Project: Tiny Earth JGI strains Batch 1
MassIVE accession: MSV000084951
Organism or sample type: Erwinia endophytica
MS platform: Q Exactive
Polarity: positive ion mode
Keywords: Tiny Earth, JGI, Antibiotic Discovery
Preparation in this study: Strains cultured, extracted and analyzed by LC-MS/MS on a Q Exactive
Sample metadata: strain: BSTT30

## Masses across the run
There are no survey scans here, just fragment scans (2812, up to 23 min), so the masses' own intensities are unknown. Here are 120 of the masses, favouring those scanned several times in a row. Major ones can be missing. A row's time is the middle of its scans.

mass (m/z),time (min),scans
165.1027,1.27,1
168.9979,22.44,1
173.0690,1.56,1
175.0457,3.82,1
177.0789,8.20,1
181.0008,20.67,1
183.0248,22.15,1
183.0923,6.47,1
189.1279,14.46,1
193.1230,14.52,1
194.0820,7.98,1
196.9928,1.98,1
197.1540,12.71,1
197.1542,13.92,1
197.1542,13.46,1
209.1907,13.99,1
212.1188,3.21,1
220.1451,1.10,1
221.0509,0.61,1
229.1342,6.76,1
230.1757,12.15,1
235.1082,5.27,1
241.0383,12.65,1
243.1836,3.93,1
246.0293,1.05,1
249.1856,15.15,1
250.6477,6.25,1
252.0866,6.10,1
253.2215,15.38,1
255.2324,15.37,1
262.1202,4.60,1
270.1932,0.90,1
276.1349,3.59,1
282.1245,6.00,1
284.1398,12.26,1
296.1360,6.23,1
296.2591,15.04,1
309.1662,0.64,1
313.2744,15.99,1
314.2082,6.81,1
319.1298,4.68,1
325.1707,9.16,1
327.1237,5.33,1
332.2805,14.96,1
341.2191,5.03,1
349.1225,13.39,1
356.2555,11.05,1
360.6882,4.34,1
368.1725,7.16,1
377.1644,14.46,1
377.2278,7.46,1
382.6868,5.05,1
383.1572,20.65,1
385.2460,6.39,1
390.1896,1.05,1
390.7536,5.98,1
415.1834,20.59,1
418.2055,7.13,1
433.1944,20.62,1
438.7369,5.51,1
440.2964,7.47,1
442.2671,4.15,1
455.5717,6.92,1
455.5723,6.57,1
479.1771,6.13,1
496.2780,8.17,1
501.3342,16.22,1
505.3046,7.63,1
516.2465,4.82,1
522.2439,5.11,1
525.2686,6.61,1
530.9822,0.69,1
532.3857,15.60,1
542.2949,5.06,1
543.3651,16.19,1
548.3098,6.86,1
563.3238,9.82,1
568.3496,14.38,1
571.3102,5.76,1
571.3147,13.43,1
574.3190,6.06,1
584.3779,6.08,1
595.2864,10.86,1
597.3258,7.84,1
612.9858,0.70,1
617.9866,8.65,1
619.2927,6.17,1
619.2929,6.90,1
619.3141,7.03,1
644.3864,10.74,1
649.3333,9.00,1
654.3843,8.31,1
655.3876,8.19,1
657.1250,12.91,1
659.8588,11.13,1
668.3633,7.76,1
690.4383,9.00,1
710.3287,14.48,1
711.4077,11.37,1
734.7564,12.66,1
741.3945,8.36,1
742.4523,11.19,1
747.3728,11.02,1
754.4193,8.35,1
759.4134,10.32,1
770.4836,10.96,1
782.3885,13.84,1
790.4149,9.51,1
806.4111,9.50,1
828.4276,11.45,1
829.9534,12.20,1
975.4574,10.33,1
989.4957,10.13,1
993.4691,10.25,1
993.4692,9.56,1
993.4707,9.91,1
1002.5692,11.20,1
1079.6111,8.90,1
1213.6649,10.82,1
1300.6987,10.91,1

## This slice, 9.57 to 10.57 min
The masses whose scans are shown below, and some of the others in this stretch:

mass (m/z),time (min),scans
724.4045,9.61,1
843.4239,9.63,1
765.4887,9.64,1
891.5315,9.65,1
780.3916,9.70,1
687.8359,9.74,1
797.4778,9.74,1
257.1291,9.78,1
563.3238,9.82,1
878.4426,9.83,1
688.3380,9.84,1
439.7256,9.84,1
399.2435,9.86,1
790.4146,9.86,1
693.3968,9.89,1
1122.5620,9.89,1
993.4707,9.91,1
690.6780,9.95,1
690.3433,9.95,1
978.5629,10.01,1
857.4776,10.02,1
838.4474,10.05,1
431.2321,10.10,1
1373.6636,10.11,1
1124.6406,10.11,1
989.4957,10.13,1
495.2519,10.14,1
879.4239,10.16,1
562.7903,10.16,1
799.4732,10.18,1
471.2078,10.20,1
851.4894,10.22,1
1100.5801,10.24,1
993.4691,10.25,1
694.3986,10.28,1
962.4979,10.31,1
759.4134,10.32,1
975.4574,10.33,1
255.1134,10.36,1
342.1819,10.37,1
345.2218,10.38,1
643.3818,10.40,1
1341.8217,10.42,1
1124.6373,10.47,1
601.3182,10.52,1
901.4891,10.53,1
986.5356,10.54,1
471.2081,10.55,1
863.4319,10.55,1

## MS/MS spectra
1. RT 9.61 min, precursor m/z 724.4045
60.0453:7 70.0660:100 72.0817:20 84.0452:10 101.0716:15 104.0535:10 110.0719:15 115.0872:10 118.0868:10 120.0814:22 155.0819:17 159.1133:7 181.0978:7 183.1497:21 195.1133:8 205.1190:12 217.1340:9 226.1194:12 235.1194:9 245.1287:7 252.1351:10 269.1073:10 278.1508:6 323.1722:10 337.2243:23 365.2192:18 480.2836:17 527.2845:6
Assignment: Ion C37H54N7O8+, likely [M+H]+ of C37H53N7O8; structure open. Class: Polypeptides. This scan alone may not settle the call.
Annotated peaks:
  60.0453 C2H6NO+
  70.0660 C4H8N+
  72.0817 C4H10N+
  84.0452 C4H6NO+
  101.0716 C4H9N2O+
  110.0719 C5H8N3+
  115.0872 C5H11N2O+
  118.0868 C5H12NO2+
  120.0814 C8H10N+
  155.0819 C7H11N2O2+
  159.1133 C7H15N2O2+
  181.0978 C9H13N2O2+
  183.1497 C10H19N2O+
  195.1133 C10H15N2O2+
  205.1190 C8H17N2O4+
  217.1340 C13H17N2O+
  226.1194 C10H16N3O3+
  245.1287 C14H17N2O2+
  252.1351 C12H18N3O3+
  269.1073 C19H13N2+
  278.1508 C14H20N3O3+
  323.1722 C15H23N4O4+
  480.2836 C23H38N5O6+
  527.2845 C23H39N6O8+ (C14H15N lost)

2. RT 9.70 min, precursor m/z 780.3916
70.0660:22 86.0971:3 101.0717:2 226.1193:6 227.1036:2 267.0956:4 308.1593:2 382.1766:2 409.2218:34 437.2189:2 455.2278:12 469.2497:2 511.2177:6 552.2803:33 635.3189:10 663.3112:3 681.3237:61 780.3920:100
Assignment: Ion C37H55N7NaO10+, likely [M+Na]+ of C37H55N7O10; structure open.
Structure candidates for C37H55N7O10 [M+Na]+, most likely first:
  CC(NC(=O)C(N)C(C)C)C(=O)N1CCCC1C(=O)NC(Cc1ccccc1)C(=O)N1CCCC1C(=O)NC(CCC(=O)O)C(=O)NC(C(=O)O)C(C)C (in silico), p=21%
  something else, p=79%
Annotated peaks:
  70.0660 C4H8N+
  86.0971 C5H12N+
  226.1193 C10H16N3O3+
  267.0956 C10H16N2NaO5+
  635.3189 C31H44N6NaO7+ (C6H11NO3 lost)
  681.3237 C32H46N6NaO9+ (C5H9NO lost)
  780.3920 C37H55N7NaO10+ precursor

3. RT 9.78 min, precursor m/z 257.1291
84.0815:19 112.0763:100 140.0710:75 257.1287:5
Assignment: Composition C15H17N2O2+; not identified further.
Annotated peaks:
  84.0815 C5H10N+ (C10H7NO2 lost)
  112.0763 C6H10NO+ (C9H7NO lost)
  140.0710 C7H10NO2+ (C8H7N lost)
  257.1287 C15H17N2O2+ precursor

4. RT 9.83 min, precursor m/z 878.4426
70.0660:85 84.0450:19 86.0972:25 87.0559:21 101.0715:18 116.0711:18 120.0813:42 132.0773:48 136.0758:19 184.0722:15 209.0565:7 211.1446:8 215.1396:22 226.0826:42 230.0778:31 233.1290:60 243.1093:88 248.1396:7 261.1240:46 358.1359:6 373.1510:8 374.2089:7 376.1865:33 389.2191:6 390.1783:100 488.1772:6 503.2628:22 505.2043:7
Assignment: Ion C43H60N9O11+, likely [M+H]+ of C43H59N9O11; structure open.
Annotated peaks:
  70.0660 C4H8N+
  84.0450 C4H6NO+
  86.0972 C5H12N+
  87.0559 C3H7N2O+
  101.0715 C4H9N2O+
  116.0711 C5H10NO2+
  120.0813 C8H10N+
  132.0773 C4H10N3O2+
  136.0758 C8H10NO+
  209.0565 C9H9N2O4+
  211.1446 C11H19N2O2+
  215.1396 C10H19N2O3+
  226.0826 C9H12N3O4+
  230.0778 C8H12N3O5+
  233.1290 C13H17N2O2+
  248.1396 C13H18N3O2+
  261.1240 C14H17N2O3+

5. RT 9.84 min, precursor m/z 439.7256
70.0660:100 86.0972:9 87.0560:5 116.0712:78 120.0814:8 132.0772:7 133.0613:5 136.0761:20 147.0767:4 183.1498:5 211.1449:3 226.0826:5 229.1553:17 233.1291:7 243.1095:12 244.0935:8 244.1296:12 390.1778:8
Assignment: By mass alone: 136.0761 C8H10NO+, 120.0814 C8H10N+, 116.0712 C5H10NO2+, 86.0972 C5H12N+. Commonly read as 136.0761 (tyrosine immonium), though other structures fit.

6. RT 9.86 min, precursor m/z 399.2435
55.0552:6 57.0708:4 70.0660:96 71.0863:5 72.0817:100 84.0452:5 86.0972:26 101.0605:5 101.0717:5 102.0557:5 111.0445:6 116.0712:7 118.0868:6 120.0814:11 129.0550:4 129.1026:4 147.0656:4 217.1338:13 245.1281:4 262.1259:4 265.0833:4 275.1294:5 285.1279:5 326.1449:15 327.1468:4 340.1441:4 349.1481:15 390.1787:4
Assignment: By mass alone: 120.0814 C8H10N+, 118.0868 C5H12NO2+, 116.0712 C5H10NO2+, 111.0445 C6H7O2+, 102.0557 C4H8NO2+, 86.0972 C5H12N+, 84.0452 C4H6NO+. Commonly read as 86.0972 (leucine or isoleucine immonium), though other structures fit.

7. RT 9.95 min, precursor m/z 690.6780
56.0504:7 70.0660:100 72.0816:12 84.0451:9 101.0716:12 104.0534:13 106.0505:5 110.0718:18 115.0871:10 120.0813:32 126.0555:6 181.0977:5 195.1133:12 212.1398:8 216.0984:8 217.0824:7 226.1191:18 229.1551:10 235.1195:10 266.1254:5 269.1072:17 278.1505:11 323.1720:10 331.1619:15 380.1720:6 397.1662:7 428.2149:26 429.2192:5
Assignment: By mass alone: 126.0555 C6H8NO2+, 120.0813 C8H10N+, 115.0871 C5H11N2O+, 110.0718 C5H8N3+, 106.0505 C3H8NO3+, 101.0716 C4H9N2O+, 84.0451 C4H6NO+. Commonly read as 120.0813 (phenylalanine immonium), 110.0718 (histidine immonium), though other structures fit.

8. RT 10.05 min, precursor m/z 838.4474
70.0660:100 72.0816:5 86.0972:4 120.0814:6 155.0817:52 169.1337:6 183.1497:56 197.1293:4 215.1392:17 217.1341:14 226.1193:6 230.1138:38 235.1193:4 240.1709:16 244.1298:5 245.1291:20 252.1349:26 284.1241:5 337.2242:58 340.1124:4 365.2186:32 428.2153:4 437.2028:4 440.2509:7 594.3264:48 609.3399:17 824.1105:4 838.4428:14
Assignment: Tentatively CCC(C)C(NC(=O)C1CCCN1C(=O)CNC(=O)C1CCCN1C(=O)C(Cc1ccccc1)NC(=O)C1CCCN1)C(=O)N1CCCC1C(=O)NC(CC(N)=O)C(=O)O or a related isomer (C41H59N9O10, [M+H]+).
Structure candidates for C41H59N9O10 [M+H]+, most likely first:
  CCC(C)C(NC(=O)C1CCCN1C(=O)CNC(=O)C1CCCN1C(=O)C(Cc1ccccc1)NC(=O)C1CCCN1)C(=O)N1CCCC1C(=O)NC(CC(N)=O)C(=O)O, p=42%
  CC(C)CC(NC(=O)C1CCCN1C(=O)CNC(=O)C1CCCN1C(=O)C(Cc1ccccc1)NC(=O)C1CCCN1)C(=O)N1CCCC1C(=O)NC(CC(N)=O)C(=O)O (in silico), p=3%
  something else, p=55%
Annotated peaks:
  70.0660 C4H8N+
  72.0816 C4H10N+
  120.0814 C8H10N+
  155.0817 C7H11N2O2+
  169.1337 C9H17N2O+
  183.1497 C10H19N2O+
  215.1392 C10H19N2O3+
  217.1341 C13H17N2O+
  226.1193 C10H16N3O3+
  230.1138 C9H16N3O4+
  240.1709 C12H22N3O2+
  244.1298 C10H18N3O4+
  245.1291 C14H17N2O2+
  252.1349 C12H18N3O3+
  428.2153 C18H30N5O7+
  437.2028 C32H25N2+
  594.3264 C27H44N7O8+
  838.4428 C41H60N9O10+ precursor

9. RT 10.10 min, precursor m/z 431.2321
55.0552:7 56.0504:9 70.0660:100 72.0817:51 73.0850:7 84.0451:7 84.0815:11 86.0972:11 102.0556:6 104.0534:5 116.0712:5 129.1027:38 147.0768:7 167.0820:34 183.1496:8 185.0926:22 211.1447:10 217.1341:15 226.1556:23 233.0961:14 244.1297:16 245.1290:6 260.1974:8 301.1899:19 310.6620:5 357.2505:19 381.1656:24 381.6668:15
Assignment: By mass alone: 167.0820 C8H11N2O2+, 147.0768 C5H11N2O3+, 129.1027 C6H13N2O+, 116.0712 C5H10NO2+, 102.0556 C4H8NO2+, 86.0972 C5H12N+, 84.0815 C5H10N+, 84.0451 C4H6NO+.

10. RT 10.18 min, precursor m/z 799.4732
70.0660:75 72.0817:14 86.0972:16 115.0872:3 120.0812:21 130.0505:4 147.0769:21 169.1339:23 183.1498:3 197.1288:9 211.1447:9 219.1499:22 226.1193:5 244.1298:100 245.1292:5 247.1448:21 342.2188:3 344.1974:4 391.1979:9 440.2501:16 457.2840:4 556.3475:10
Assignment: Tentative composition C40H63N8O9+.
Annotated peaks:
  70.0660 C4H8N+
  72.0817 C4H10N+
  86.0972 C5H12N+
  120.0812 C8H10N+
  130.0505 C5H8NO3+
  147.0769 C5H11N2O3+
  169.1339 C9H17N2O+
  197.1288 C10H17N2O2+
  211.1447 C11H19N2O2+
  219.1499 C13H19N2O+
  226.1193 C10H16N3O3+
  244.1298 C10H18N3O4+
  245.1292 C14H17N2O2+
  247.1448 C14H19N2O2+
  556.3475 C25H46N7O7+

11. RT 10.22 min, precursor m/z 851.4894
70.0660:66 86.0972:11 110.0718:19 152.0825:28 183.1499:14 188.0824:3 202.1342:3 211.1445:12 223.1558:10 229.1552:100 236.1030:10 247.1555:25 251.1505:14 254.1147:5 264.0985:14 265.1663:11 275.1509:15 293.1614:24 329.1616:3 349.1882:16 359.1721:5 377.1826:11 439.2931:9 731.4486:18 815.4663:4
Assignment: By mass alone: 152.0825 C7H10N3O+, 110.0718 C5H8N3+, 86.0972 C5H12N+. Commonly read as 110.0718 (histidine immonium), though other structures fit.

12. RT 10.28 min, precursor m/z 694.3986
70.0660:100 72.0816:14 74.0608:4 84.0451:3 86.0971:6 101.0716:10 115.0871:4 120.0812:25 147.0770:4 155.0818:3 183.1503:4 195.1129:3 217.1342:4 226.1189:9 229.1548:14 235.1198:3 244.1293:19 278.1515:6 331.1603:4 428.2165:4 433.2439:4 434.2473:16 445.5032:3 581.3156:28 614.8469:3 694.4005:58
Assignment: Tentative composition C35H54N6NaO7+. What was isolated is the M+1 isotope of that ion.

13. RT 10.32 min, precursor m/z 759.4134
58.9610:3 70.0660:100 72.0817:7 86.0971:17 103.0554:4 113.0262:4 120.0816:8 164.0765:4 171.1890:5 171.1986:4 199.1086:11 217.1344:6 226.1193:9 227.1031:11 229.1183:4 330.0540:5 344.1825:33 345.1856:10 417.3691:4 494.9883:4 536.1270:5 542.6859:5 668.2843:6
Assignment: Tentative composition C37H56N7O10+. What was isolated is the M+1 isotope of that ion.

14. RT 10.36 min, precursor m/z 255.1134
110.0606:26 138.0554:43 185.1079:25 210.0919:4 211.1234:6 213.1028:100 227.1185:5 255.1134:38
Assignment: Composition C15H15N2O2+; not identified further.
Structure candidates for C15H14N2O2 [M+H]+, most likely first:
  3-[2-(1H-indol-3-yl)-2-oxoethylidene]piperidin-2-one, O=C1NCCCC1=CC(=O)c1c[nH]c2ccccc12, p=25%
  something else, p=75%
Annotated peaks:
  110.0606 C6H8NO+ (C9H7NO lost)
  138.0554 C7H8NO2+ (C8H7N lost)
  185.1079 C12H13N2+ (C3H2O2 lost)
  211.1234 C14H15N2+ (CO2 lost)
  213.1028 C13H13N2O+ (C2H2O lost)
  227.1185 C14H15N2O+ (CO lost)
  255.1134 C15H15N2O2+ precursor

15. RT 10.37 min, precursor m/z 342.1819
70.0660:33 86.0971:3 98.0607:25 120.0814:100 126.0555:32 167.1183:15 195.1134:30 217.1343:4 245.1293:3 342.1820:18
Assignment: Ion C19H24N3O3+, likely [M+H]+ of C19H23N3O3; structure open.
Structure candidates for C19H23N3O3 [M+H]+, most likely first:
  O=C1NC(Cc2ccccc2)C(=O)N2CCCC2C(=O)N2CCCC12 (in silico), p=14%
  O=C1C2CCCN2C(=O)C2CCCN2C(=O)CN1Cc1ccccc1, p=3%
  O=C1OC(C2CCCN2C(=O)C2CCCN2)=NC1Cc1ccccc1 (in silico), p=3%
  something else, p=80%
Annotated peaks:
  70.0660 C4H8N+
  98.0607 C5H8NO+
  120.0814 C8H10N+
  126.0555 C6H8NO2+
  167.1183 C9H15N2O+ (C10H9NO2 lost)
  195.1134 C10H15N2O2+ (C9H9NO lost)
  217.1343 C13H17N2O+ (C6H7NO2 lost)
  342.1820 C19H24N3O3+ precursor

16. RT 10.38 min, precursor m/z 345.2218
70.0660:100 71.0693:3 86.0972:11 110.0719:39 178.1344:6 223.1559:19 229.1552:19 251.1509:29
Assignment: By mass alone: 110.0719 C5H8N3+, 86.0972 C5H12N+. Commonly read as 110.0719 (histidine immonium), though other structures fit.

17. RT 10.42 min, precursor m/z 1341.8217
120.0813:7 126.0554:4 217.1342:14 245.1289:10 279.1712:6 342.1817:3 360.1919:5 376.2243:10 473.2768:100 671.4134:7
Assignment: Tentative composition C70H109N12O14+.
Annotated peaks:
  120.0813 C8H10N+
  126.0554 C6H8NO2+
  217.1342 C13H17N2O+
  245.1289 C14H17N2O2+
  279.1712 C15H23N2O3+
  376.2243 C20H30N3O4+

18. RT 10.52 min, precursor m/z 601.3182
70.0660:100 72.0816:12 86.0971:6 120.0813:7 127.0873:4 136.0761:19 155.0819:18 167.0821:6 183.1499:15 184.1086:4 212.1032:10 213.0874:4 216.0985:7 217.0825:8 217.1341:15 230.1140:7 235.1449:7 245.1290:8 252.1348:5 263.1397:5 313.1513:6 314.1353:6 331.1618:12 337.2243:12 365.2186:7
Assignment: By mass alone: 167.0821 C8H11N2O2+, 155.0819 C7H11N2O2+, 136.0761 C8H10NO+, 120.0813 C8H10N+, 86.0971 C5H12N+. Commonly read as 136.0761 (tyrosine immonium), though other structures fit.

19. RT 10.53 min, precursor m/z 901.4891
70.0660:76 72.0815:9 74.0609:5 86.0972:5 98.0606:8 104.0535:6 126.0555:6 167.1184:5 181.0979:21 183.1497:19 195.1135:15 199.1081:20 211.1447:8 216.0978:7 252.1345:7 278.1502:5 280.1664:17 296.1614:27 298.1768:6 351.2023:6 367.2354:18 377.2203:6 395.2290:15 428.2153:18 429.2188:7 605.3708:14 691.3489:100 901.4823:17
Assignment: By mass alone: 126.0555 C6H8NO2+, 98.0606 C5H8NO+, 72.0815 C4H10N+.

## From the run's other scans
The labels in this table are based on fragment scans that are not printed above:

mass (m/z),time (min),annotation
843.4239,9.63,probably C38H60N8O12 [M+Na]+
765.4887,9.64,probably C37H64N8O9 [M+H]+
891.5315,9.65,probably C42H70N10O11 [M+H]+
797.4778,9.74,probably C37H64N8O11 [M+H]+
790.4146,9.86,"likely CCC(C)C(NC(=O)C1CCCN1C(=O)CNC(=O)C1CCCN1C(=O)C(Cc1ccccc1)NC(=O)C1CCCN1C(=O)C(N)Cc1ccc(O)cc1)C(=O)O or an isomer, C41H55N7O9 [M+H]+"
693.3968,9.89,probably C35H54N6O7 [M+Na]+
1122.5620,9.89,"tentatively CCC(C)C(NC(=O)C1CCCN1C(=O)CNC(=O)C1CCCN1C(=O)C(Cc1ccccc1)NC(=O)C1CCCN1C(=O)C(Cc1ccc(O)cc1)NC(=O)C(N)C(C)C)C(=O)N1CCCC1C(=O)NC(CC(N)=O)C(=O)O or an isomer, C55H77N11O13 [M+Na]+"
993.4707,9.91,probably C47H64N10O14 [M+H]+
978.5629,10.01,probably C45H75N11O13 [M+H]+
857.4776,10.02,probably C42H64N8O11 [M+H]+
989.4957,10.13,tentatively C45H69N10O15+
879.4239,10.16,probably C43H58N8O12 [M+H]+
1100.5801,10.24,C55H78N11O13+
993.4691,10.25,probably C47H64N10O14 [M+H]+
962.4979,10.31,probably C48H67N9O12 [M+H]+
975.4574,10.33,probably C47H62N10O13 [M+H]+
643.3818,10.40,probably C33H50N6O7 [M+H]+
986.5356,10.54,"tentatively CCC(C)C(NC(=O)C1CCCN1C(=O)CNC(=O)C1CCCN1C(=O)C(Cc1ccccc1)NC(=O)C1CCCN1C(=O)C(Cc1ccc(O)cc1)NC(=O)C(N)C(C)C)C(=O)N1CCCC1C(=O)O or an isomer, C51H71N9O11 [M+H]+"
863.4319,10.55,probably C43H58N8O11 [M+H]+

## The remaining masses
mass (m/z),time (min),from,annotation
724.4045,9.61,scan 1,probably C37H53N7O8 [M+H]+
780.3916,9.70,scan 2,probably C37H55N7O10 [M+Na]+
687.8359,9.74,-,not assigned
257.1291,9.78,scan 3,C15H17N2O2+
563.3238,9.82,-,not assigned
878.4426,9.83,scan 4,probably C43H59N9O11 [M+H]+
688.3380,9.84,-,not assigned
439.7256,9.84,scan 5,not assigned
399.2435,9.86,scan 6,not assigned
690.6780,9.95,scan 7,not assigned
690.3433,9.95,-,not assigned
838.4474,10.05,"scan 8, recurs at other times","tentatively CCC(C)C(NC(=O)C1CCCN1C(=O)CNC(=O)C1CCCN1C(=O)C(Cc1ccccc1)NC(=O)C1CCCN1)C(=O)N1CCCC1C(=O)NC(CC(N)=O)C(=O)O or an isomer, C41H59N9O10 [M+H]+ (perhaps background, or a peak's tail)"
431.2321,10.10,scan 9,not assigned
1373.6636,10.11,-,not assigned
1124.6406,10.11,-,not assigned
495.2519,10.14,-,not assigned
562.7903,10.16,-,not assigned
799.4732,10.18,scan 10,tentatively C40H63N8O9+
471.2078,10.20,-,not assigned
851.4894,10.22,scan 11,not assigned
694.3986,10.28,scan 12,perhaps an isotope peak of C35H54N6NaO7+
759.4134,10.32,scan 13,perhaps an isotope peak of C37H56N7O10+
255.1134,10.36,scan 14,C15H15N2O2+
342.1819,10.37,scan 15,probably C19H23N3O3 [M+H]+
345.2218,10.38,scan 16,not assigned
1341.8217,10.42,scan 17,tentatively C70H109N12O14+
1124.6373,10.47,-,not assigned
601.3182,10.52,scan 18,not assigned
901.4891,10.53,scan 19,not assigned
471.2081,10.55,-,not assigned